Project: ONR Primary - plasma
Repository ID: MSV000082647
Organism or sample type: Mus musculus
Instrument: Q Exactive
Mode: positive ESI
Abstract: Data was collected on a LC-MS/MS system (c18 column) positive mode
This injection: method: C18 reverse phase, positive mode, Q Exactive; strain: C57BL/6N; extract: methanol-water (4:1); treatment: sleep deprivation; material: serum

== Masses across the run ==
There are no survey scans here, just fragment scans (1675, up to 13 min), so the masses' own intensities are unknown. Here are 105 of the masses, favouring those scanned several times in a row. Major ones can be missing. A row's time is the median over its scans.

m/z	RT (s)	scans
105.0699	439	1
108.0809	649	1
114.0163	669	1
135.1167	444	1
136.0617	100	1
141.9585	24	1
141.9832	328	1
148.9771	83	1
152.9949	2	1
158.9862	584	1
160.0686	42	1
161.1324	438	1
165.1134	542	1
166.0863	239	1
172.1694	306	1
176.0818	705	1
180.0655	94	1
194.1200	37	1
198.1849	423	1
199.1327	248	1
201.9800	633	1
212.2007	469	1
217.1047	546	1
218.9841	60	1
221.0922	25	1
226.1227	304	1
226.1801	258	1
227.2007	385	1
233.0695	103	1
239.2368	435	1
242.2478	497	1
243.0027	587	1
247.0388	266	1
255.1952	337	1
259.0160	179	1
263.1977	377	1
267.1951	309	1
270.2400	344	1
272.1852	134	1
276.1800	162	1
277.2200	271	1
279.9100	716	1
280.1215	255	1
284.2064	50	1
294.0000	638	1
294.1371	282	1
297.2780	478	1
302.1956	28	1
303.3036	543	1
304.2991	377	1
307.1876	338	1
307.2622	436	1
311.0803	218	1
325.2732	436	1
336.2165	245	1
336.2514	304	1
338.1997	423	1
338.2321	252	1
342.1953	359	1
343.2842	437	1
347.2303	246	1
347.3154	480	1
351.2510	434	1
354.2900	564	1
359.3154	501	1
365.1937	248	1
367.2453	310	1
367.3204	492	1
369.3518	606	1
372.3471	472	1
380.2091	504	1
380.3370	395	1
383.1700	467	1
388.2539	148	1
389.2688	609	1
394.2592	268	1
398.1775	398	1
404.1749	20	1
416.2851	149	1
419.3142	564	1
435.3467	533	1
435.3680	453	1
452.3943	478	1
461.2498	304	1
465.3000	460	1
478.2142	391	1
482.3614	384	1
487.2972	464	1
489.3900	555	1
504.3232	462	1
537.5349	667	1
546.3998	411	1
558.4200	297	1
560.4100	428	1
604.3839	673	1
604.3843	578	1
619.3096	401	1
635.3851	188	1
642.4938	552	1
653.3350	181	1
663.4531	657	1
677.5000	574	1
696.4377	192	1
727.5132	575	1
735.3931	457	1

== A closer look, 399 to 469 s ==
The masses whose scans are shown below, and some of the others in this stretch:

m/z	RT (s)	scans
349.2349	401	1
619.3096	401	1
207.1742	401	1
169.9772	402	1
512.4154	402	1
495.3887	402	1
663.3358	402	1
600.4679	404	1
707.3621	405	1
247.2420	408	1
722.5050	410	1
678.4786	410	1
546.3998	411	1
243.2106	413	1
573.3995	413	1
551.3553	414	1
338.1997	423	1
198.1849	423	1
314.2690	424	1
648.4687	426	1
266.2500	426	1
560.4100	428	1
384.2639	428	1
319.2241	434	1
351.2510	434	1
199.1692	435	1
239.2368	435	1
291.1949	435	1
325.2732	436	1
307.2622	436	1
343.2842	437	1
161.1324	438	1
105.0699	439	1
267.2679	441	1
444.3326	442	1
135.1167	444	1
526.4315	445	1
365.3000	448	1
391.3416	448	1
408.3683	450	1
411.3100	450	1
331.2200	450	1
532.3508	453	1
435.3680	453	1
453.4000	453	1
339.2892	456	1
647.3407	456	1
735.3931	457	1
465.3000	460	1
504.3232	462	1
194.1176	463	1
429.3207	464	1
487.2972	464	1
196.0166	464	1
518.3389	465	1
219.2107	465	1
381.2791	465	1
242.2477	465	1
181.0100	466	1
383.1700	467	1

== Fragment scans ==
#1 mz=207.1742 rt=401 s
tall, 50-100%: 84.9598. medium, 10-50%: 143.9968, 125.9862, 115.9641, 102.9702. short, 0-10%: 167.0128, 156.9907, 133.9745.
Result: Ion formula probably C14H23O+. A better scan would help confirm this. Some main peaks are unassigned, so the spectrum may be mixed.

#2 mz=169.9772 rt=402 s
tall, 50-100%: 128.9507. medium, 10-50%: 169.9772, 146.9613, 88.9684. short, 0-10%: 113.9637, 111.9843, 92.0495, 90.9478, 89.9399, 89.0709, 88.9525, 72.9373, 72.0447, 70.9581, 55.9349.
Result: Likely inorganic or metal-containing ion.

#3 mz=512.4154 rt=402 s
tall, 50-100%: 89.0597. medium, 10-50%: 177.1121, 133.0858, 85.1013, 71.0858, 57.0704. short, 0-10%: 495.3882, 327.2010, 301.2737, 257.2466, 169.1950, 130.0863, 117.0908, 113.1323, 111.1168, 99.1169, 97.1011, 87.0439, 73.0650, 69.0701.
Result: Tentatively Dodecylheptaglycol, CCCCCCCCCCCCOCCOCCOCCOCCOCCOCCOCCO or a related isomer (C26H54O8, [M+NH4]+). Likely class: Organooxygen compounds.
Annotated peaks:
  m/z 57.0704 C4H9+
  m/z 71.0858 C5H11+
  m/z 73.0650 C4H9O+
  m/z 85.1013 C6H13+
  m/z 89.0597 C4H9O2+
  m/z 117.0908 C6H13O2+
  m/z 133.0858 C6H13O3+
  m/z 177.1121 C8H17O4+
  m/z 257.2466 C16H33O2+
  m/z 327.2010 C14H31O8+
  m/z 495.3882 C26H55O8+ (NH3 lost)

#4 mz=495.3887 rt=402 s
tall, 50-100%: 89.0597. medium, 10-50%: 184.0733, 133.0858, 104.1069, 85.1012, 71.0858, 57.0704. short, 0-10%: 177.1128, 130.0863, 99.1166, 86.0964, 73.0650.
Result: Elutes with scan 3, and the two masses fit one molecule, C26H54O8, as [M+NH4]+ there and [M+H]+ here. From this scan alone: Low-mass fragments fit 133.0858 C6H13O3+, 104.1069 C5H14NO+, 89.0597 C4H9O2+, 86.0964 C5H12N+, 85.1012 C6H13+, 73.0650 C4H9O+, 71.0858 C5H11+, 57.0704 C4H9+. Commonly read as 133.0858 (polyethylene glycol unit), 104.1069 (choline), 89.0597 (polyethylene glycol unit), though other structures fit. Formula: undetermined. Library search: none.

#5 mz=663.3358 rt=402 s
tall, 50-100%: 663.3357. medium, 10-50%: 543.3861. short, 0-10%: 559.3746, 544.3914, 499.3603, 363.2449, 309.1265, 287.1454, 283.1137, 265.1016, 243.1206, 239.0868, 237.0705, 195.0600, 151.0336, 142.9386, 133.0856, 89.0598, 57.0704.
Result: Low-mass fragments fit 133.0856 C6H13O3+, 89.0598 C4H9O2+. Commonly read as 89.0598 (polyethylene glycol unit), though other structures fit. Formula: undetermined. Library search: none.

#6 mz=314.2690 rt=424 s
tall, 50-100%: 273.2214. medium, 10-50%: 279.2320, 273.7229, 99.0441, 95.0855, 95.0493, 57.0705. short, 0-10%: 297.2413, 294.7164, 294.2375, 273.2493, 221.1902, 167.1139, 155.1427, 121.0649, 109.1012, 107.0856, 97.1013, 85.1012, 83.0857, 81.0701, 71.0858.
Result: Ion formula probably C18H36NO3+. Some main peaks are unassigned, so the spectrum may be mixed.

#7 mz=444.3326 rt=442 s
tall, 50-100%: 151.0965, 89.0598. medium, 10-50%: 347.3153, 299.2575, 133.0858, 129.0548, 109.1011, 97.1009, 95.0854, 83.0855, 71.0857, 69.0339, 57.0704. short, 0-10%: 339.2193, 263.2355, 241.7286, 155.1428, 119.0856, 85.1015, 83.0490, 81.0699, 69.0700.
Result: Candidate ion formulas, none certain: C24H46NO6+, score 0.50. If C24H46NO6+: assigned ions: 347.3153 C20H43O4+, 299.2575 C18H35O3+, 155.1428 C10H19O+, 151.0965 C6H15O4+, 129.0548 C6H9O3+, 119.0856 C9H11+, 109.1011 C8H13+, 97.1009 C7H13+, 95.0854 C7H11+, 85.1015 C6H13+, 83.0855 C6H11+, 83.0490 C5H7O+, 81.0699 C6H9+, 71.0857 C5H11+, 69.0700 C5H9+, 69.0339 C4H5O+, 57.0704 C4H9+. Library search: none.

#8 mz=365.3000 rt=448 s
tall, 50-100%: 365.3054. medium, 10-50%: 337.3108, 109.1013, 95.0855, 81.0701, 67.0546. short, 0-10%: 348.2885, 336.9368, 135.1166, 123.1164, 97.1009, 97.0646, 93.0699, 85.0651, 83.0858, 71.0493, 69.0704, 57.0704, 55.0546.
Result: Low-mass fragments fit 135.1166 C10H15+, 123.1164 C9H15+, 109.1013 C8H13+, 97.1009 C7H13+, 97.0646 C6H9O+, 95.0855 C7H11+, 93.0699 C7H9+, 85.0651 C5H9O+, 83.0858 C6H11+, 81.0701 C6H9+, 71.0493 C4H7O+, 69.0704 C5H9+, 67.0546 C5H7+, 57.0704 C4H9+, 55.0546 C4H7+. Candidate ion formulas, none certain: C18H41N2O5+, score 0.42. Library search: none.

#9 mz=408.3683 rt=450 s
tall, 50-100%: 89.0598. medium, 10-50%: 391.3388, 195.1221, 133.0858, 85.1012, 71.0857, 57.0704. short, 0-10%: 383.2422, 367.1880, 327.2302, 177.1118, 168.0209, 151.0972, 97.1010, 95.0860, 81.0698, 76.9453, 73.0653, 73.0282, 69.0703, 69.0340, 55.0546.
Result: Tentatively 2-[2-[2-(2-tetradecoxyethoxy)ethoxy]ethoxy]ethanol, CCCCCCCCCCCCCCOCCOCCOCCOCCO or a related isomer (C22H46O5, [M+NH4]+). Likely class: Organooxygen compounds.
Annotated peaks:
  m/z 57.0704 C4H9+
  m/z 69.0340 C4H5O+
  m/z 69.0703 C5H9+
  m/z 71.0857 C5H11+
  m/z 81.0698 C6H9+
  m/z 85.1012 C6H13+
  m/z 95.0860 C7H11+
  m/z 97.1010 C7H13+
  m/z 195.1221 C8H19O5+
Chance of each structure for C22H46O5 [M+NH4]+:
  39% 2-[2-[2-(2-tetradecoxyethoxy)ethoxy]ethoxy]ethanol, CCCCCCCCCCCCCCOCCOCCOCCOCCO
  61% not listed

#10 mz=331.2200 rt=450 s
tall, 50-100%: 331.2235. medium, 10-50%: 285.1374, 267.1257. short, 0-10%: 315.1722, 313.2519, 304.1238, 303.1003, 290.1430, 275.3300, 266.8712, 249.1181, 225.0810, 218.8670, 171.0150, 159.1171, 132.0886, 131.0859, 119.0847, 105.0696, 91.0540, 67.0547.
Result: Low-mass fragments fit 159.1171 C12H15+, 131.0859 C10H11+, 105.0696 C8H9+, 91.0540 C7H7+, 67.0547 C5H7+. Commonly read as 91.0540 (benzyl or tropylium), though other structures fit. Formula: undetermined. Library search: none.

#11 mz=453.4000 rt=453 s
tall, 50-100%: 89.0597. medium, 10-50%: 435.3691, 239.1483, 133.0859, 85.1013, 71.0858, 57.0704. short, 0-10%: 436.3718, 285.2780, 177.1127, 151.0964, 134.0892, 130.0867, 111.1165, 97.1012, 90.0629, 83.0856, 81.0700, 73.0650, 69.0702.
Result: Low-mass fragments fit 133.0859 C6H13O3+, 89.0597 C4H9O2+, 85.1013 C6H13+, 83.0856 C6H11+, 71.0858 C5H11+, 57.0704 C4H9+. Commonly read as 133.0859 (polyethylene glycol unit), 89.0597 (polyethylene glycol unit), though other structures fit. Formula: undetermined. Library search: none.

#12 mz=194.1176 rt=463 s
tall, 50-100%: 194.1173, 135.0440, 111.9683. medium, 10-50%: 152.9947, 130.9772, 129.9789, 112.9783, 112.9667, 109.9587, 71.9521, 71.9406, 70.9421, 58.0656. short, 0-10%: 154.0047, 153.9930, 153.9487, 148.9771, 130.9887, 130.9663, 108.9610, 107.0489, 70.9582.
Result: The ion is C11H16NO2+. A better scan would help confirm this. Some main peaks are unassigned, so the spectrum may be mixed.

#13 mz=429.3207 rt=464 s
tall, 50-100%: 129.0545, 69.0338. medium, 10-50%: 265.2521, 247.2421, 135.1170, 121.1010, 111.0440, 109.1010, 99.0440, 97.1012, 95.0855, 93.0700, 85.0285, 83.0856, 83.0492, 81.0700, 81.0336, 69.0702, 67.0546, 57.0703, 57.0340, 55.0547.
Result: Tentatively Sorbitan monooleate, CCCCCCCCC=CCCCCCCCC(=O)OCC(O)C1OCC(O)C1O or a related isomer (C24H44O6, [M+H]+). Likely class: Fatty Acyls.
Annotated peaks:
  m/z 55.0547 C4H7+
  m/z 57.0340 C3H5O+
  m/z 57.0703 C4H9+
  m/z 67.0546 C5H7+
  m/z 69.0338 C4H5O+
  m/z 69.0702 C5H9+
  m/z 81.0336 C5H5O+
  m/z 81.0700 C6H9+
  m/z 83.0492 C5H7O+
  m/z 83.0856 C6H11+
  m/z 85.0285 C4H5O2+
  m/z 93.0700 C7H9+
  m/z 95.0855 C7H11+
  m/z 97.1012 C7H13+
  m/z 99.0440 C5H7O2+
  m/z 109.1010 C8H13+
  m/z 111.0440 C6H7O2+
  m/z 121.1010 C9H13+
  m/z 129.0545 C6H9O3+
  m/z 135.1170 C10H15+
  m/z 247.2421 C18H31+
  m/z 265.2521 C18H33O+
Chance of each structure for C24H44O6 [M+H]+:
  50% Sorbitan monooleate, CCCCCCCCC=CCCCCCCCC(=O)OCC(O)C1OCC(O)C1O
  5% CCCCCCCCC=CCCCCCCCC(=O)OC(CO)C1OCC(O)C1O
  45% not listed

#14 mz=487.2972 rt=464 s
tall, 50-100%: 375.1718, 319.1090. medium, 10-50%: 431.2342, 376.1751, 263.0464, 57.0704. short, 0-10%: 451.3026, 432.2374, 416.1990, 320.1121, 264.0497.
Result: [M+H]+ of C29H43O4P; best candidate, uncertain: CC(C)(C)c1cc2c(c(C(C)(C)C)c1)OP(=O)(O)Oc1c(cc(C(C)(C)C)cc1C(C)(C)C)C2. Likely class: Organic phosphoric acids and derivatives.
Annotated peaks:
  m/z 57.0704 C4H9+
  m/z 263.0464 C13H12O4P+
  m/z 319.1090 C17H20O4P+
  m/z 375.1718 C21H28O4P+
  m/z 431.2342 C25H36O4P+ (C4H8 lost)
Chance of each structure for C29H43O4P [M+H]+:
  53% CC(C)(C)c1cc2c(c(C(C)(C)C)c1)OP(=O)(O)Oc1c(cc(C(C)(C)C)cc1C(C)(C)C)C2
  4% CC(C)(C)c1ccc2c(C(C)(C)C)c1Cc1c(C(C)(C)C)ccc(c1C(C)(C)C)OP(=O)(O)O2
  4% COP1(=O)Oc2c(cc(C(C)(C)C)cc2C(C)(C)C)-c2cc(C(C)(C)C)cc(C(C)(C)C)c2O1
  4% CC(C)(C)c1cc2c(c(C(C)(C)C)c1)Cc1c(cc(C(C)(C)C)cc1C(C)(C)C)OP(=O)(O)O2
  35% not listed

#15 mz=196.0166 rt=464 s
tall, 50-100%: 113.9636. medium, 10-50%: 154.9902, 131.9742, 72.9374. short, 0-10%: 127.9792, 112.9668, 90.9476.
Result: Likely inorganic or metal-containing ion.

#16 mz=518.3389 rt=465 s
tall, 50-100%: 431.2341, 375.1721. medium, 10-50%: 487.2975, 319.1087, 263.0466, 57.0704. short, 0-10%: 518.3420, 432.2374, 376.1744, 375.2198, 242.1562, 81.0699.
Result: Precursor loses CH5N to 487.2975. Low-mass fragments fit 57.0704 C4H9+. Formula: undetermined. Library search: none.

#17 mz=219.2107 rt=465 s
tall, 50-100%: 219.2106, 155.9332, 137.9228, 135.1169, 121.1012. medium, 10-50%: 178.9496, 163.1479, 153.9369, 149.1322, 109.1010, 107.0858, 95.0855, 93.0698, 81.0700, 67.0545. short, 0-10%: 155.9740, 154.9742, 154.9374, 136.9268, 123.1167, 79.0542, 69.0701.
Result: The ion is C16H27+.
Annotated peaks:
  m/z 67.0545 C5H7+
  m/z 69.0701 C5H9+
  m/z 79.0542 C6H7+
  m/z 81.0700 C6H9+
  m/z 93.0698 C7H9+
  m/z 95.0855 C7H11+
  m/z 107.0858 C8H11+
  m/z 109.1010 C8H13+
  m/z 121.1012 C9H13+ (C7H14 lost)
  m/z 123.1167 C9H15+ (C7H12 lost)
  m/z 135.1169 C10H15+ (C6H12 lost)
  m/z 149.1322 C11H17+ (C5H10 lost)
  m/z 163.1479 C12H19+ (C4H8 lost)
  m/z 219.2106 C16H27+ (precursor)

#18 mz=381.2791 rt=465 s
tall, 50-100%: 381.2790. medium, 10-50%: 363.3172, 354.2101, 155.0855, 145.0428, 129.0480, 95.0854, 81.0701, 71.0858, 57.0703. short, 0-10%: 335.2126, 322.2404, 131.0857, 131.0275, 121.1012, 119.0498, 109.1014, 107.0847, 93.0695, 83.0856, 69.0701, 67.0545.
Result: Low-mass fragments fit 155.0855 C12H11+, 131.0857 C10H11+, 121.1012 C9H13+, 109.1014 C8H13+, 95.0854 C7H11+, 93.0695 C7H9+, 83.0856 C6H11+, 81.0701 C6H9+, 71.0858 C5H11+, 69.0701 C5H9+, 67.0545 C5H7+, 57.0703 C4H9+. Formula: undetermined. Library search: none.

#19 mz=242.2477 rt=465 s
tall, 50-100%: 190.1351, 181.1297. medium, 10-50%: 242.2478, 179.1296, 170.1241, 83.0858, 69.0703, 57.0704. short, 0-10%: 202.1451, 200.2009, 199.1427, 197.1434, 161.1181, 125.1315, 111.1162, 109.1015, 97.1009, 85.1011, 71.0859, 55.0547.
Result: Ion formula probably C15H32NO+. This spectrum alone may not be enough to confirm it. Some main peaks are unassigned, so the spectrum may be mixed.

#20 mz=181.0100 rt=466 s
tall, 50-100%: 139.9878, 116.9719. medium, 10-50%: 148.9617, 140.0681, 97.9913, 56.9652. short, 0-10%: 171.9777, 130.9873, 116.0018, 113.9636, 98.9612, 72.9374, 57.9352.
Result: Likely inorganic or metal-containing ion.

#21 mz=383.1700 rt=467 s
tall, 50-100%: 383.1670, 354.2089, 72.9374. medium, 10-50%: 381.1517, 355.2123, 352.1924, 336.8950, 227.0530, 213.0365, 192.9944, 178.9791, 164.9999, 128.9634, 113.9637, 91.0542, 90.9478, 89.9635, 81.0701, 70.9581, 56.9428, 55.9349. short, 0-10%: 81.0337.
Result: Likely iron adduct ion: FeC13H33N3O6+. A better scan would help confirm this.

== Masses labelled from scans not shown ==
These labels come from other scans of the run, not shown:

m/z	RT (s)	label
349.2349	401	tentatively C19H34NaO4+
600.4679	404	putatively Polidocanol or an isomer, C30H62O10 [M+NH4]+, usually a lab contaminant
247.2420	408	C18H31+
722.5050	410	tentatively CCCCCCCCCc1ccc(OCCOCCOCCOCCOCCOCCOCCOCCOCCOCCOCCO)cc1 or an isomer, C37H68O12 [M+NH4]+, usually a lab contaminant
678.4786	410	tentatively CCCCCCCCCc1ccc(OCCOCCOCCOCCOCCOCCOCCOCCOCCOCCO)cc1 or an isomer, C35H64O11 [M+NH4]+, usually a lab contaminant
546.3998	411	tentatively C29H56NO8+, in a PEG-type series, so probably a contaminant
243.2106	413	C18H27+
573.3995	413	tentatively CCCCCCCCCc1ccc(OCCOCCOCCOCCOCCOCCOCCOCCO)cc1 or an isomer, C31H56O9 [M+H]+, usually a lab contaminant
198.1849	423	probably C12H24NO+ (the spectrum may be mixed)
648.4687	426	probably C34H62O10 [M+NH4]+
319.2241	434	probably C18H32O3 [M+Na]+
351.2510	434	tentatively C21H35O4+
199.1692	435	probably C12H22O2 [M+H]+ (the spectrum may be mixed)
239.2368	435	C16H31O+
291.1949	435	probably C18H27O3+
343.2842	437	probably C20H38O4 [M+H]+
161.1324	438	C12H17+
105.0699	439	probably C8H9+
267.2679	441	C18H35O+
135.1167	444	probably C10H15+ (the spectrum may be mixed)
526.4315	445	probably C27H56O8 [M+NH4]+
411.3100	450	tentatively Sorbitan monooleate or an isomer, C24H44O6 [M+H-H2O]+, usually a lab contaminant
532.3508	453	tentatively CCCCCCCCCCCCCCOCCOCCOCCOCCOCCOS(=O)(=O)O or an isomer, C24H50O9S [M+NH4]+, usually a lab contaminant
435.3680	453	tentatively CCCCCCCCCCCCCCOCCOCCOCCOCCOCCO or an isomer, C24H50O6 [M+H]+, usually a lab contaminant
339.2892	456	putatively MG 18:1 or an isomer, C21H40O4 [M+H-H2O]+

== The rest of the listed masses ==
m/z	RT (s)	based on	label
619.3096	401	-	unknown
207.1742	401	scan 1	tentatively C14H23O+ (the spectrum may be mixed)
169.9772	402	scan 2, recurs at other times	probably an inorganic or metal-containing ion (perhaps background, or a peak's tail)
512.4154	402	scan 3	tentatively Dodecylheptaglycol or an isomer, C26H54O8 [M+NH4]+, usually a lab contaminant
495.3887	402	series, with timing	probably [M+H]+ of the molecule that gives 512.4154 (tentatively Dodecylheptaglycol or an isomer), usually a lab contaminant
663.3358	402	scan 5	unknown
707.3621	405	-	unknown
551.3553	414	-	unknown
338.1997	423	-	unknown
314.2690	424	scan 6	tentatively C18H36NO3+ (the spectrum may be mixed)
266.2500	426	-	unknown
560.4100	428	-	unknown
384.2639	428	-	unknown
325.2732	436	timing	probably [M+H-H2O]+ of the molecule that gives 343.2842 (C20H38O4)
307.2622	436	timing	probably [M+H-2H2O]+ of the molecule that gives 343.2842 (C20H38O4)
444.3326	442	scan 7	unknown
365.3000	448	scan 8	unknown
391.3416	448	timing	probably [M+H]+ of the molecule that gives 408.3683 (C22H46O5), usually a lab contaminant
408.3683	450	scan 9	tentatively 2-[2-[2-(2-tetradecoxyethoxy)ethoxy]ethoxy]ethanol or an isomer, C22H46O5 [M+NH4]+, usually a lab contaminant
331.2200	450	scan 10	unknown
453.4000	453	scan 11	unknown
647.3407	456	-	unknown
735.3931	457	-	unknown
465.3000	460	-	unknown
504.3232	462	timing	probably [M+NH4]+ of the molecule that gives 487.2972 (C29H43O4P), usually a lab contaminant
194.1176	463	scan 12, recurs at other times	probably C11H16NO2+ (the spectrum may be mixed) (perhaps background, or a peak's tail)
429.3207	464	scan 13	tentatively Sorbitan monooleate or an isomer, C24H44O6 [M+H]+, usually a lab contaminant
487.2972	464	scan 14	tentatively CC(C)(C)c1cc2c(c(C(C)(C)C)c1)OP(=O)(O)Oc1c(cc(C(C)(C)C)cc1C(C)(C)C)C2, C29H43O4P [M+H]+, usually a lab contaminant
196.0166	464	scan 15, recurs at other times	probably an inorganic or metal-containing ion (perhaps background, or a peak's tail)
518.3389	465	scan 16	unknown
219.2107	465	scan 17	C16H27+
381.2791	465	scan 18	unknown
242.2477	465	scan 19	tentatively C15H32NO+ (the spectrum may be mixed)
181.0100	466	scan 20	probably an inorganic or metal-containing ion
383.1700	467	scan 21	probably an iron adduct ion

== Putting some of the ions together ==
- At 402 s, 2 masses probably come from one molecule, tentatively Dodecylheptaglycol or an isomer (C26H54O8), usually a lab contaminant: 512.4154 [M+NH4]+ and 495.3887 [M+H]+.
- At 437 s, 3 masses probably come from one molecule, C20H38O4: 343.2842 [M+H]+, 325.2732 [M+H-H2O]+ and 307.2622 [M+H-2H2O]+.
- At 450 s, 2 masses probably come from one molecule, tentatively 2-[2-[2-(2-tetradecoxyethoxy)ethoxy]ethoxy]ethanol or an isomer (C22H46O5), usually a lab contaminant: 408.3683 [M+NH4]+ and 391.3416 [M+H]+.
- At 464 s, 2 masses probably come from one molecule, tentatively CC(C)(C)c1cc2c(c(C(C)(C)C)c1)OP(=O)(O)Oc1c(cc(C(C)(C)C)cc1C(C)(C)C)C2 (C29H43O4P), usually a lab contaminant: 487.2972 [M+H]+ and 504.3232 [M+NH4]+.